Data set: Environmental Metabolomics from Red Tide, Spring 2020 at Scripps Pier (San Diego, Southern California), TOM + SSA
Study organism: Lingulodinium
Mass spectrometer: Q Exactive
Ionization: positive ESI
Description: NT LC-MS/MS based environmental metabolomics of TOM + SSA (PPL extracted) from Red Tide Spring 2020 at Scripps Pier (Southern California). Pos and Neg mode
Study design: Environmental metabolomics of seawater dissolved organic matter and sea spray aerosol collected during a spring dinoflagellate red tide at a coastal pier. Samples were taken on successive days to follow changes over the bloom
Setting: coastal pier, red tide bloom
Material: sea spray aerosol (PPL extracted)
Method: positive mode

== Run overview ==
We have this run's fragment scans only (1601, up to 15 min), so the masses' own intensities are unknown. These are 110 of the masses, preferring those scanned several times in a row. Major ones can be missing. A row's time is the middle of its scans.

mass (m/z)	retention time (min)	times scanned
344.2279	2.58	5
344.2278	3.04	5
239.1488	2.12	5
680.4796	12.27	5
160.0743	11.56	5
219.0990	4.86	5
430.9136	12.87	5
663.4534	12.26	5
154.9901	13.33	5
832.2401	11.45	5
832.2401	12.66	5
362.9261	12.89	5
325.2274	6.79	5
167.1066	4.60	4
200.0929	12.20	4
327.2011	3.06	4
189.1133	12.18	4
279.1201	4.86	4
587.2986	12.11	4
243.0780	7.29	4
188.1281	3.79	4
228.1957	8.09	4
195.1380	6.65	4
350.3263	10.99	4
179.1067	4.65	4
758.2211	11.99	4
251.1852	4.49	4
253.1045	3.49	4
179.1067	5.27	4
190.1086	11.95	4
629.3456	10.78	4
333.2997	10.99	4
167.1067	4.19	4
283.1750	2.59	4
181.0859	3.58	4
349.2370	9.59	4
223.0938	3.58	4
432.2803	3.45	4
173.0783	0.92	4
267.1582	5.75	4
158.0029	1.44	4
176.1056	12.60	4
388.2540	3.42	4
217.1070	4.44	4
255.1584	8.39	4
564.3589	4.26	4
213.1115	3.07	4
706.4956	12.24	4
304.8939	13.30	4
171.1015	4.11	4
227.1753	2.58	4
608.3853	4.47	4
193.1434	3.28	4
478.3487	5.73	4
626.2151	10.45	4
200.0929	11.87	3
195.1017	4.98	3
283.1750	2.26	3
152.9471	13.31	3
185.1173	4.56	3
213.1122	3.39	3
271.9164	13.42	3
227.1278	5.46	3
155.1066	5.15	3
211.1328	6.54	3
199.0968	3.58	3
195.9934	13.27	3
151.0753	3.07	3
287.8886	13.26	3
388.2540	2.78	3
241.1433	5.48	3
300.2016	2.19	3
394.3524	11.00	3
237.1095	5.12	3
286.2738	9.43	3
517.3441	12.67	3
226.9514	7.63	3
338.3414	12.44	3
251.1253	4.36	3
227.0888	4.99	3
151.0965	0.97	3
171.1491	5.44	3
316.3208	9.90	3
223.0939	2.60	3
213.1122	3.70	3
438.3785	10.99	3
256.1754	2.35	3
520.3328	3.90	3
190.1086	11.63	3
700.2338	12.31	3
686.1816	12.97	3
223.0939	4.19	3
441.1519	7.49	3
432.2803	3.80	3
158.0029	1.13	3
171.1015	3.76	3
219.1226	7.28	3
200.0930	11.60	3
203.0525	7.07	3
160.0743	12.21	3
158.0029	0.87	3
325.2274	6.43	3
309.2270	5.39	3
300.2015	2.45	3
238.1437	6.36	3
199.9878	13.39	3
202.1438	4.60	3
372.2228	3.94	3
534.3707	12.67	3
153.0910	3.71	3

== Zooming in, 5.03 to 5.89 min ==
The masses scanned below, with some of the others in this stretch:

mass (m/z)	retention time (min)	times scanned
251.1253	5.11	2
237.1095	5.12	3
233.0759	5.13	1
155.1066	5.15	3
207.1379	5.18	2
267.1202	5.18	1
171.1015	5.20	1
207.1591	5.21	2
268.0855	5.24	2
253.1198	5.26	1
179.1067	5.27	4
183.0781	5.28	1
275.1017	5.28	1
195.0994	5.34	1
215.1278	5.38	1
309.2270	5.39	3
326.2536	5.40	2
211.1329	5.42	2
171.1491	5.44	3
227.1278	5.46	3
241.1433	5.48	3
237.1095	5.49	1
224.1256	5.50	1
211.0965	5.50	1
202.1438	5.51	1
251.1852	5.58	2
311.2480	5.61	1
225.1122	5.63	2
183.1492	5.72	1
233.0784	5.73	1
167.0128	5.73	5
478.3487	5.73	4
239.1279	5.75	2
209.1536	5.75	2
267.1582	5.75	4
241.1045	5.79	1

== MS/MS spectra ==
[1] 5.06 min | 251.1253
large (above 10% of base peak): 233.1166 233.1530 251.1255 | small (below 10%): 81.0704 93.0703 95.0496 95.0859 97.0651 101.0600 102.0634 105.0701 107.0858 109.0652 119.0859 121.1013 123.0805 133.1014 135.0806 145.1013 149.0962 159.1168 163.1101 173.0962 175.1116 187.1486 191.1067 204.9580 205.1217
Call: Ion C12H20NaO4+, likely [M+Na]+ of C12H20O4; structure open.
Assigned peaks:
251.1255: C12H20NaO4+ precursor
191.1067: C12H15O2+
175.1116: C12H15O+
173.0962: C12H13O+
163.1101: C9H16NaO+ (loss of C3H4O3)
159.1168: C12H15+
149.0962: C10H13O+
145.1013: C11H13+
135.0806: C9H11O+
133.1014: C10H13+
123.0805: C8H11O+
121.1013: C9H13+
119.0859: C9H11+
109.0652: C7H9O+
107.0858: C8H11+
105.0701: C8H9+
101.0600: C5H9O2+
97.0651: C6H9O+
95.0859: C7H11+
95.0496: C6H7O+
93.0703: C7H9+
81.0704: C6H9+

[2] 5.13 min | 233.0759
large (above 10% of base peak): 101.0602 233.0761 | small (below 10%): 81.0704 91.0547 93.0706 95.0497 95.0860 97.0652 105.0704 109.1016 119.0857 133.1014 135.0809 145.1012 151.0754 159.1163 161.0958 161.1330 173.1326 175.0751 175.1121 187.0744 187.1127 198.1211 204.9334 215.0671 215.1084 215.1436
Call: Mass differences fit H2O to 215.0671. Formula candidates: C8H13N2O6+ 0.67; C10H18O2PS+ 0.16. Top candidate: [M+H]+ of C8H12N2O6. If C8H13N2O6+: assigned ions: 215.0671 C8H11N2O5+, 101.0602 C5H9O2+, 97.0652 C6H9O+, 95.0860 C7H11+, 95.0497 C6H7O+, 93.0706 C7H9+, 91.0547 C7H7+, 81.0704 C6H9+. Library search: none.

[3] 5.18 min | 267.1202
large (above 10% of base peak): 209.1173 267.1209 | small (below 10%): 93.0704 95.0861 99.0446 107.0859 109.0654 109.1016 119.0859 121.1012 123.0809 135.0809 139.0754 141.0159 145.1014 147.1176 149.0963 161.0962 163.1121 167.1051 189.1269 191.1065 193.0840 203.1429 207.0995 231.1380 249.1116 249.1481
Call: Ion C12H20NaO5+, likely [M+Na]+ of C12H20O5; structure open.
Assigned peaks:
267.1209: C12H20NaO5+ precursor
209.1173: C12H17O3+
207.0995: C10H16NaO3+ (loss of C2H4O2)
193.0840: C9H14NaO3+ (loss of C3H6O2)
191.1065: C12H15O2+
167.1051: C8H16NaO2+
163.1121: C11H15O+
161.0962: C11H13O+
149.0963: C10H13O+
147.1176: C11H15+
145.1014: C11H13+
141.0159: C4H6NaO4+
139.0754: C8H11O2+
135.0809: C9H11O+
123.0809: C8H11O+
121.1012: C9H13+
119.0859: C9H11+
109.1016: C8H13+
109.0654: C7H9O+
107.0859: C8H11+
99.0446: C5H7O2+
95.0861: C7H11+
93.0704: C7H9+

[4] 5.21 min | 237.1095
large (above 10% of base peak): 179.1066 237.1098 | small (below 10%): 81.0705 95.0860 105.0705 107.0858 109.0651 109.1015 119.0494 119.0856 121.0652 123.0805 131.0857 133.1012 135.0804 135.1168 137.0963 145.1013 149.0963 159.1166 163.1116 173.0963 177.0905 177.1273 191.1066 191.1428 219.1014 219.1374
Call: Ion formula probably C11H18NaO4+.
Assigned peaks:
237.1098: C11H18NaO4+ precursor
179.1066: C11H15O2+
163.1116: C11H15O+
149.0963: C10H13O+
145.1013: C11H13+
137.0963: C9H13O+
135.1168: C10H15+
135.0804: C9H11O+
133.1012: C10H13+
131.0857: C10H11+
123.0805: C8H11O+
121.0652: C8H9O+
119.0856: C9H11+
119.0494: C8H7O+
109.1015: C8H13+
109.0651: C7H9O+
107.0858: C8H11+
105.0705: C8H9+
95.0860: C7H11+
81.0705: C6H9+

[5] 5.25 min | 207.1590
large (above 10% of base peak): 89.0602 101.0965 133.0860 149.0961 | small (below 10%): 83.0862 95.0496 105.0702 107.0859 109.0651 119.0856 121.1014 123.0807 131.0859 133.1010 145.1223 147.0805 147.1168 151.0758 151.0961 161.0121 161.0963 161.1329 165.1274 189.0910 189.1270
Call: [M+H]+ of C10H22O4; probably Triethylene glycol monobutyl ether, CCCCOCCOCCOCCO or a near isomer. Class: Organooxygen compounds.
Assigned peaks:
151.0961: C6H15O4+ (loss of C4H8)
133.0860: C6H13O3+ (loss of C4H10O)
123.0807: C8H11O+
121.1014: C9H13+
119.0856: C9H11+
109.0651: C7H9O+
107.0859: C8H11+
105.0702: C8H9+
101.0965: C6H13O+
89.0602: C4H9O2+
83.0862: C6H11+
Ranked candidates for C10H22O4 [M+H]+:
Triethylene glycol monobutyl ether, CCCCOCCOCCOCCO, p=0.27
none of these, p=0.73

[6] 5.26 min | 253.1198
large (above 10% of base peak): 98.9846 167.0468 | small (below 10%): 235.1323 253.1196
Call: Ion formula probably C10H22O5P+.
Assigned peaks:
253.1196: C10H22O5P+ precursor
167.0468: C5H12O4P+ (loss of C5H10O)
98.9846: H4O4P+
Ranked candidates for C10H21O5P [M+H]+:
CC(C)(CO)COP1(=O)OCC(C)(C)CO1 (in silico), p=0.14
CCC(OP1(=O)OCC(C)(C)CO1)C(C)O, p=0.07
none of these, p=0.79

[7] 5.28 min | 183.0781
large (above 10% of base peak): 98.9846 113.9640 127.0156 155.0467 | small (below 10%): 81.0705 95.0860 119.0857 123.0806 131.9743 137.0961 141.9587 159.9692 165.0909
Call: Triethyl phosphate, CCOP(=O)(OCC)OCC; C6H15O4P, [M+H]+. No standard was run. Class: Organic phosphoric acids and derivatives.
Assigned peaks:
155.0467: C4H12O4P+ (loss of C2H4)
127.0156: C2H8O4P+ (loss of C4H8)
98.9846: H4O4P+ (loss of C6H12)
Ranked candidates for C6H15O4P [M+H]+:
Triethyl phosphate, CCOP(=O)(OCC)OCC, p=0.95
none of these, p=0.05

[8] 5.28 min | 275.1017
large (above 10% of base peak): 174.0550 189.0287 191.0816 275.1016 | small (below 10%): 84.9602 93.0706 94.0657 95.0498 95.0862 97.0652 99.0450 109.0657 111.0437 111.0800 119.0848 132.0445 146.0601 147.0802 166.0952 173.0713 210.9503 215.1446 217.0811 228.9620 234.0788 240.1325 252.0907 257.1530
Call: Ion formula probably C10H21NaO5P+. This ion alone may not settle the call.
Assigned peaks:
275.1016: C10H21NaO5P+ precursor
191.0816: C6H17NaO3P+ (loss of C4H4O2)
189.0287: C5H11NaO4P+ (loss of C5H10O)
147.0802: C10H11O+
111.0800: C7H11O+
111.0437: C6H7O2+
109.0657: C7H9O+
99.0450: C5H7O2+
97.0652: C6H9O+
95.0862: C7H11+
95.0498: C6H7O+
93.0706: C7H9+

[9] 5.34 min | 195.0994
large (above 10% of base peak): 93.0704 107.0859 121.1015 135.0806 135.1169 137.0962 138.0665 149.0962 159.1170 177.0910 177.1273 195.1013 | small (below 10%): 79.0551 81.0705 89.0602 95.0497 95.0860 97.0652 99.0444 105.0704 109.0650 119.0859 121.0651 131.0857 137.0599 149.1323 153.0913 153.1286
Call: Ion formula probably C9H16NaO3+.
Assigned peaks:
195.1013: C9H16NaO3+ precursor
153.0913: C9H13O2+
137.0962: C9H13O+
135.0806: C9H11O+
121.1015: C9H13+
121.0651: C8H9O+
119.0859: C9H11+
109.0650: C7H9O+
107.0859: C8H11+
105.0704: C8H9+
99.0444: C5H7O2+ (loss of C4H9NaO)
97.0652: C6H9O+ (loss of C3H7NaO2)
95.0860: C7H11+
95.0497: C6H7O+
93.0704: C7H9+
89.0602: C4H9O2+
81.0705: C6H9+
79.0551: C6H7+

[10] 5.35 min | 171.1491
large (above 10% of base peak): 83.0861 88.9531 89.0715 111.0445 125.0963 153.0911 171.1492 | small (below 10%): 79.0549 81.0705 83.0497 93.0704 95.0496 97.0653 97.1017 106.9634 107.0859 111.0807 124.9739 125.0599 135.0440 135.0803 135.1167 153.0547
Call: Ion C9H19N2O+, likely [M+H]+ of C9H18N2O; structure open.
Assigned peaks:
171.1492: C9H19N2O+ precursor
125.0963: C8H13O+ (loss of CH6N2)
111.0807: C7H11O+ (loss of C2H8N2)
107.0859: C8H11+
97.1017: C7H13+ (loss of C2H6N2O)
97.0653: C6H9O+ (loss of C3H10N2)
93.0704: C7H9+
89.0715: C3H9N2O+ (loss of C6H10)
83.0861: C6H11+ (loss of C3H8N2O)
83.0497: C5H7O+ (loss of C4H12N2)
81.0705: C6H9+ (loss of C3H10N2O)
79.0549: C6H7+

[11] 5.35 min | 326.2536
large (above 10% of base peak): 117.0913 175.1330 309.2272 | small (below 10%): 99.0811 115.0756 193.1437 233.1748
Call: [M+NH4]+ of C15H32O6; a weak lead is PPG (5), CC(O)COC(C)COC(C)COC(C)COC(C)CO or something close to it. Class: Organooxygen compounds.
Assigned peaks:
309.2272: C15H33O6+ (loss of NH3)
233.1748: C12H25O4+
193.1437: C9H21O4+
175.1330: C9H19O3+
117.0913: C6H13O2+
115.0756: C6H11O2+
Ranked candidates for C15H32O6 [M+NH4]+:
PPG (5), CC(O)COC(C)COC(C)COC(C)COC(C)CO, p=0.33
OCCCOCCCOCCCOCCCOCCCO, p=0.22
CC(O)COCC(C)OCC(C)OCC(C)OCC(C)O (in silico), p=0.06
CC(O)COC(C)COCC(C)OCC(C)OCC(C)O, p=0.04
CC(O)COCC(C)OC(C)COCC(C)OC(C)CO, p=0.03
none of these, p=0.32

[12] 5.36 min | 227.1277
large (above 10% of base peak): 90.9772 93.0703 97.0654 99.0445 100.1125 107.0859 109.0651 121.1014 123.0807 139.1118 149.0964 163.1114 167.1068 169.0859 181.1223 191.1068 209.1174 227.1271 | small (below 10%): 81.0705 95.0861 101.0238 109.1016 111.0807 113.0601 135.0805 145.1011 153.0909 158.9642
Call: Ion C12H19O4+, likely [M+H]+ of C12H18O4; structure open.
Assigned peaks:
227.1271: C12H19O4+ precursor
209.1174: C12H17O3+ (loss of H2O)
191.1068: C12H15O2+ (loss of 2 H2O)
181.1223: C11H17O2+ (loss of CH2O2)
169.0859: C9H13O3+ (loss of C3H6O)
167.1068: C10H15O2+ (loss of C2H4O2)
163.1114: C11H15O+ (loss of CH2O2 + H2O)
153.0909: C9H13O2+ (loss of C3H6O2)
149.0964: C10H13O+ (loss of C2H6O3)
145.1011: C11H13+
139.1118: C9H15O+ (loss of C3H4O3)
135.0805: C9H11O+ (loss of C3H8O3)
123.0807: C8H11O+
121.1014: C9H13+
113.0601: C6H9O2+
111.0807: C7H11O+
109.1016: C8H13+
109.0651: C7H9O+
107.0859: C8H11+
101.0238: C4H5O3+
99.0445: C5H7O2+
97.0654: C6H9O+
95.0861: C7H11+
93.0703: C7H9+
81.0705: C6H9+

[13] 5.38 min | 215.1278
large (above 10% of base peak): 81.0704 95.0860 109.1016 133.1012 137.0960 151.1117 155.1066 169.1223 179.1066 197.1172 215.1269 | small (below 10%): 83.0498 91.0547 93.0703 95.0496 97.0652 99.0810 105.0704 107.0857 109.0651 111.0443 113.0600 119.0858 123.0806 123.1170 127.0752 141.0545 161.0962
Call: Composition C11H19O4+; not identified further.
Assigned peaks:
215.1269: C11H19O4+ precursor
197.1172: C11H17O3+ (loss of H2O)
179.1066: C11H15O2+ (loss of 2 H2O)
169.1223: C10H17O2+ (loss of CH2O2)
161.0962: C11H13O+ (loss of 3 H2O)
155.1066: C9H15O2+ (loss of C2H4O2)
151.1117: C10H15O+ (loss of CH2O2 + H2O)
141.0545: C7H9O3+ (loss of C4H10O)
137.0960: C9H13O+ (loss of C2H6O3)
133.1012: C10H13+
127.0752: C7H11O2+ (loss of C4H8O2)
123.1170: C9H15+ (loss of C2H4O4)
123.0806: C8H11O+ (loss of C3H8O3)
119.0858: C9H11+
113.0600: C6H9O2+
111.0443: C6H7O2+
109.1016: C8H13+
109.0651: C7H9O+
107.0857: C8H11+
105.0704: C8H9+
99.0810: C6H11O+
97.0652: C6H9O+
95.0860: C7H11+
95.0496: C6H7O+
93.0703: C7H9+
91.0547: C7H7+
83.0498: C5H7O+
81.0704: C6H9+

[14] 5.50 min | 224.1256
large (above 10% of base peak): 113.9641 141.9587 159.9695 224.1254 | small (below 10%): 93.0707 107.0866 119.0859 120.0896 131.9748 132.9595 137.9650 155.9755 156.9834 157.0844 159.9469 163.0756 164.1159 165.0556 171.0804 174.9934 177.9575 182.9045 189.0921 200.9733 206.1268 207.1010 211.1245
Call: Composition C10H19NNaO3+; not identified further. This ion alone may not settle the call.

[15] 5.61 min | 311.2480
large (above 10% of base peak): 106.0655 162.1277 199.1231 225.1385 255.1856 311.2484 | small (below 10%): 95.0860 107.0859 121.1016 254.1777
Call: Tentatively N-butan-2-yl-4-[[4-(butan-2-ylamino)phenyl]methyl]aniline, CCC(C)Nc1ccc(Cc2ccc(NC(C)CC)cc2)cc1 (C21H30N2, [M+H]+). Class: Benzene and substituted derivatives.
Assigned peaks:
311.2484: C21H31N2+ precursor
255.1856: C17H23N2+ (loss of C4H8)
225.1385: C15H17N2+ (loss of C6H14)
199.1231: C13H15N2+
162.1277: C11H16N+
106.0655: C7H8N+
Ranked candidates for C21H30N2 [M+H]+:
N-butan-2-yl-4-[[4-(butan-2-ylamino)phenyl]methyl]aniline, CCC(C)Nc1ccc(Cc2ccc(NC(C)CC)cc2)cc1, p=0.67
4-[(4-amino-3-butan-2-ylphenyl)methyl]-2-butan-2-ylaniline, CCC(C)c1cc(Cc2ccc(N)c(C(C)CC)c2)ccc1N, p=0.04
none of these, p=0.29

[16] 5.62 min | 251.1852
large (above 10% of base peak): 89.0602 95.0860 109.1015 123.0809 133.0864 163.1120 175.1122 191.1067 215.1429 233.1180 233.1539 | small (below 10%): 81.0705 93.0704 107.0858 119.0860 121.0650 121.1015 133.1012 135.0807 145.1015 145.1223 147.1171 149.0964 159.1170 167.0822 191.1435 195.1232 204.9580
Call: [M+H]+ of C12H26O5; a weak lead is Tetraethyleneglycol monobutyl ether, CCCCOCCOCCOCCOCCO or something close to it. Class: Organooxygen compounds.
Assigned peaks:
195.1232: C8H19O5+ (loss of C4H8)
163.1120: C11H15O+
149.0964: C10H13O+
147.1171: C11H15+
145.1223: C8H17O2+
135.0807: C9H11O+
133.1012: C10H13+
133.0864: C6H13O3+
123.0809: C8H11O+
121.1015: C9H13+
121.0650: C8H9O+
119.0860: C9H11+
109.1015: C8H13+
107.0858: C8H11+
95.0860: C7H11+
93.0704: C7H9+
89.0602: C4H9O2+
81.0705: C6H9+
Ranked candidates for C12H26O5 [M+H]+:
Tetraethyleneglycol monobutyl ether, CCCCOCCOCCOCCOCCO, p=0.40
none of these, p=0.60

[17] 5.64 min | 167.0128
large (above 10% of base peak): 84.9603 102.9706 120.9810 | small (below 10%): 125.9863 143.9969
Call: Likely inorganic or metal-containing ion.

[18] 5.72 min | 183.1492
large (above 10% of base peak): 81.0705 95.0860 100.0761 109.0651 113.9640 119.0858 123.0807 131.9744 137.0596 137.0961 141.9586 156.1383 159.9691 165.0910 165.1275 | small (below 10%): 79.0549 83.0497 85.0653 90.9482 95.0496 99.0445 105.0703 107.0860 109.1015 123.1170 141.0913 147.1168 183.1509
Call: Ion C10H19N2O+, likely [M+H]+ of C10H18N2O; structure open. Some main peaks are unassigned, so the spectrum may be mixed.

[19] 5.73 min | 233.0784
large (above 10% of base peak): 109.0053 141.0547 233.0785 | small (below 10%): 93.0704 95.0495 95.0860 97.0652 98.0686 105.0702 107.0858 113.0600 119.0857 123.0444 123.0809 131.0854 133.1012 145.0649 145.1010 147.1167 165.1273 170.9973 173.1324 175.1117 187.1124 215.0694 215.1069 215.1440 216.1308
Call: Composition C11H14NaO4+; not identified further. This ion alone may not settle the call.
Assigned peaks:
233.0785: C11H14NaO4+ precursor
215.0694: C11H12NaO3+ (loss of H2O)
145.0649: C10H9O+
141.0547: C7H9O3+ (loss of C4H5NaO)
131.0854: C10H11+
123.0809: C8H11O+
123.0444: C7H7O2+
119.0857: C9H11+
113.0600: C6H9O2+
107.0858: C8H11+
105.0702: C8H9+
97.0652: C6H9O+
95.0860: C7H11+
95.0495: C6H7O+
93.0704: C7H9+

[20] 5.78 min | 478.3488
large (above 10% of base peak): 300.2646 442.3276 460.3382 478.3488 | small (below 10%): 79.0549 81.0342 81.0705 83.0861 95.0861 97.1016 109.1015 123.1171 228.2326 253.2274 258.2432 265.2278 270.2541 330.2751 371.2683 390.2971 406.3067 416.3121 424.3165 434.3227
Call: Fragments with one fitting formula: 109.1015 C8H13+, 95.0861 C7H11+, 81.0705 C6H9+. Formula candidates: C23H48N3O7+ 0.31. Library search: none.

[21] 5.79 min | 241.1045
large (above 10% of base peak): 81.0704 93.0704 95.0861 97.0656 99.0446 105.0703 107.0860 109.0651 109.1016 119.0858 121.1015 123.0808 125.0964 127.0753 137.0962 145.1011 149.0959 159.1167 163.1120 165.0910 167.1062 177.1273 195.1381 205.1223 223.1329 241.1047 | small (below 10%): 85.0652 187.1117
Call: Ion formula probably C10H18NaO5+.
Assigned peaks:
241.1047: C10H18NaO5+ precursor
167.1062: C10H15O2+
165.0910: C10H13O2+
149.0959: C10H13O+
137.0962: C9H13O+
127.0753: C7H11O2+
125.0964: C8H13O+
123.0808: C8H11O+
121.1015: C9H13+
119.0858: C9H11+
109.1016: C8H13+
109.0651: C7H9O+
107.0860: C8H11+
105.0703: C8H9+
99.0446: C5H7O2+
97.0656: C6H9O+
95.0861: C7H11+
93.0704: C7H9+
85.0652: C5H9O+
81.0704: C6H9+

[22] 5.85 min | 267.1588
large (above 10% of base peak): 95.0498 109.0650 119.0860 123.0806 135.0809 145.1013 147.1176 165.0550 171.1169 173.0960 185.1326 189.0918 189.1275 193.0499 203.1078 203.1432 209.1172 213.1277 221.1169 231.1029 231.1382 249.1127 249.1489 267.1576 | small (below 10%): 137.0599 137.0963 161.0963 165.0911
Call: Mass differences fit H2O to 249.1489, 2 H2O to 231.1382, 3 H2O to 213.1277, CH2O2 + H2O to 203.1432. Fragments with one fitting formula: 147.1176 C11H15+, 145.1013 C11H13+, 137.0963 C9H13O+, 135.0809 C9H11O+, 123.0806 C8H11O+, 119.0860 C9H11+, 109.0650 C7H9O+, 95.0498 C6H7O+. Formula: undetermined. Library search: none.

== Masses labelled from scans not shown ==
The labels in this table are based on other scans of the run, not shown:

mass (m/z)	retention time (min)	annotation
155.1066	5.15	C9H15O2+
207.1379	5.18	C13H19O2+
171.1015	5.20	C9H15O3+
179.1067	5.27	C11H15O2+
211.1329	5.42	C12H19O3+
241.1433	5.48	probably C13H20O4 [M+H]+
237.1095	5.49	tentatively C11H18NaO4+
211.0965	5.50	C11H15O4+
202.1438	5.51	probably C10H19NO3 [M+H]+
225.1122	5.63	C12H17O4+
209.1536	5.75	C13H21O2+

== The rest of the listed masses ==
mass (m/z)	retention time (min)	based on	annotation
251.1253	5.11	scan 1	probably C12H20O4 [M+Na]+
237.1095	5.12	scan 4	tentatively C11H18NaO4+
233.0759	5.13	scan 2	unlabelled
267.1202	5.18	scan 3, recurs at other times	probably C12H20O5 [M+Na]+ (perhaps background, or a peak's tail)
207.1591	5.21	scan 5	likely Triethylene glycol monobutyl ether or an isomer, C10H22O4 [M+H]+, usually a lab contaminant
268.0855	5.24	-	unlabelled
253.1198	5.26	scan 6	tentatively C10H22O5P+
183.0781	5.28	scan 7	Triethyl phosphate, C6H15O4P [M+H]+, usually a lab contaminant
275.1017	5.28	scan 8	tentatively C10H21NaO5P+
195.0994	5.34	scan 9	tentatively C9H16NaO3+
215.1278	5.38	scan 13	C11H19O4+
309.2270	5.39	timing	probably [M+H]+ of the molecule that gives 326.2536 (tentatively PPG (5) or an isomer), usually a lab contaminant
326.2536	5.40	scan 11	tentatively PPG (5) or an isomer, C15H32O6 [M+NH4]+, usually a lab contaminant
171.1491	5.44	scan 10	probably C9H18N2O [M+H]+
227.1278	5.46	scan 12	probably C12H18O4 [M+H]+
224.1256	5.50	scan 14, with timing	probably [M+Na]+ of the molecule that gives 202.1438 (C10H19NO3)
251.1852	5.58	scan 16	tentatively Tetraethyleneglycol monobutyl ether or an isomer, C12H26O5 [M+H]+, usually a lab contaminant
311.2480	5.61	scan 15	tentatively N-butan-2-yl-4-[[4-(butan-2-ylamino)phenyl]methyl]aniline, C21H30N2 [M+H]+, usually a lab contaminant
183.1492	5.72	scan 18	probably C10H18N2O [M+H]+ (the spectrum may be mixed)
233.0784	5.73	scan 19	probably C11H14NaO4+
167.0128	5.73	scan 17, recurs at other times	probably an inorganic or metal-containing ion (perhaps background, or a peak's tail)
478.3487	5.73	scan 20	unlabelled
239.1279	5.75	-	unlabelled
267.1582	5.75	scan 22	unlabelled
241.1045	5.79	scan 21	tentatively C10H18NaO5+

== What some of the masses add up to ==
- At 5.40 min, 2 masses probably come from one molecule, tentatively PPG (5) or an isomer (C15H32O6), usually a lab contaminant: 326.2536 [M+NH4]+ and 309.2270 [M+H]+.
- At 5.51 min, 2 masses probably come from one molecule, C10H19NO3: 202.1438 [M+H]+ and 224.1256 [M+Na]+.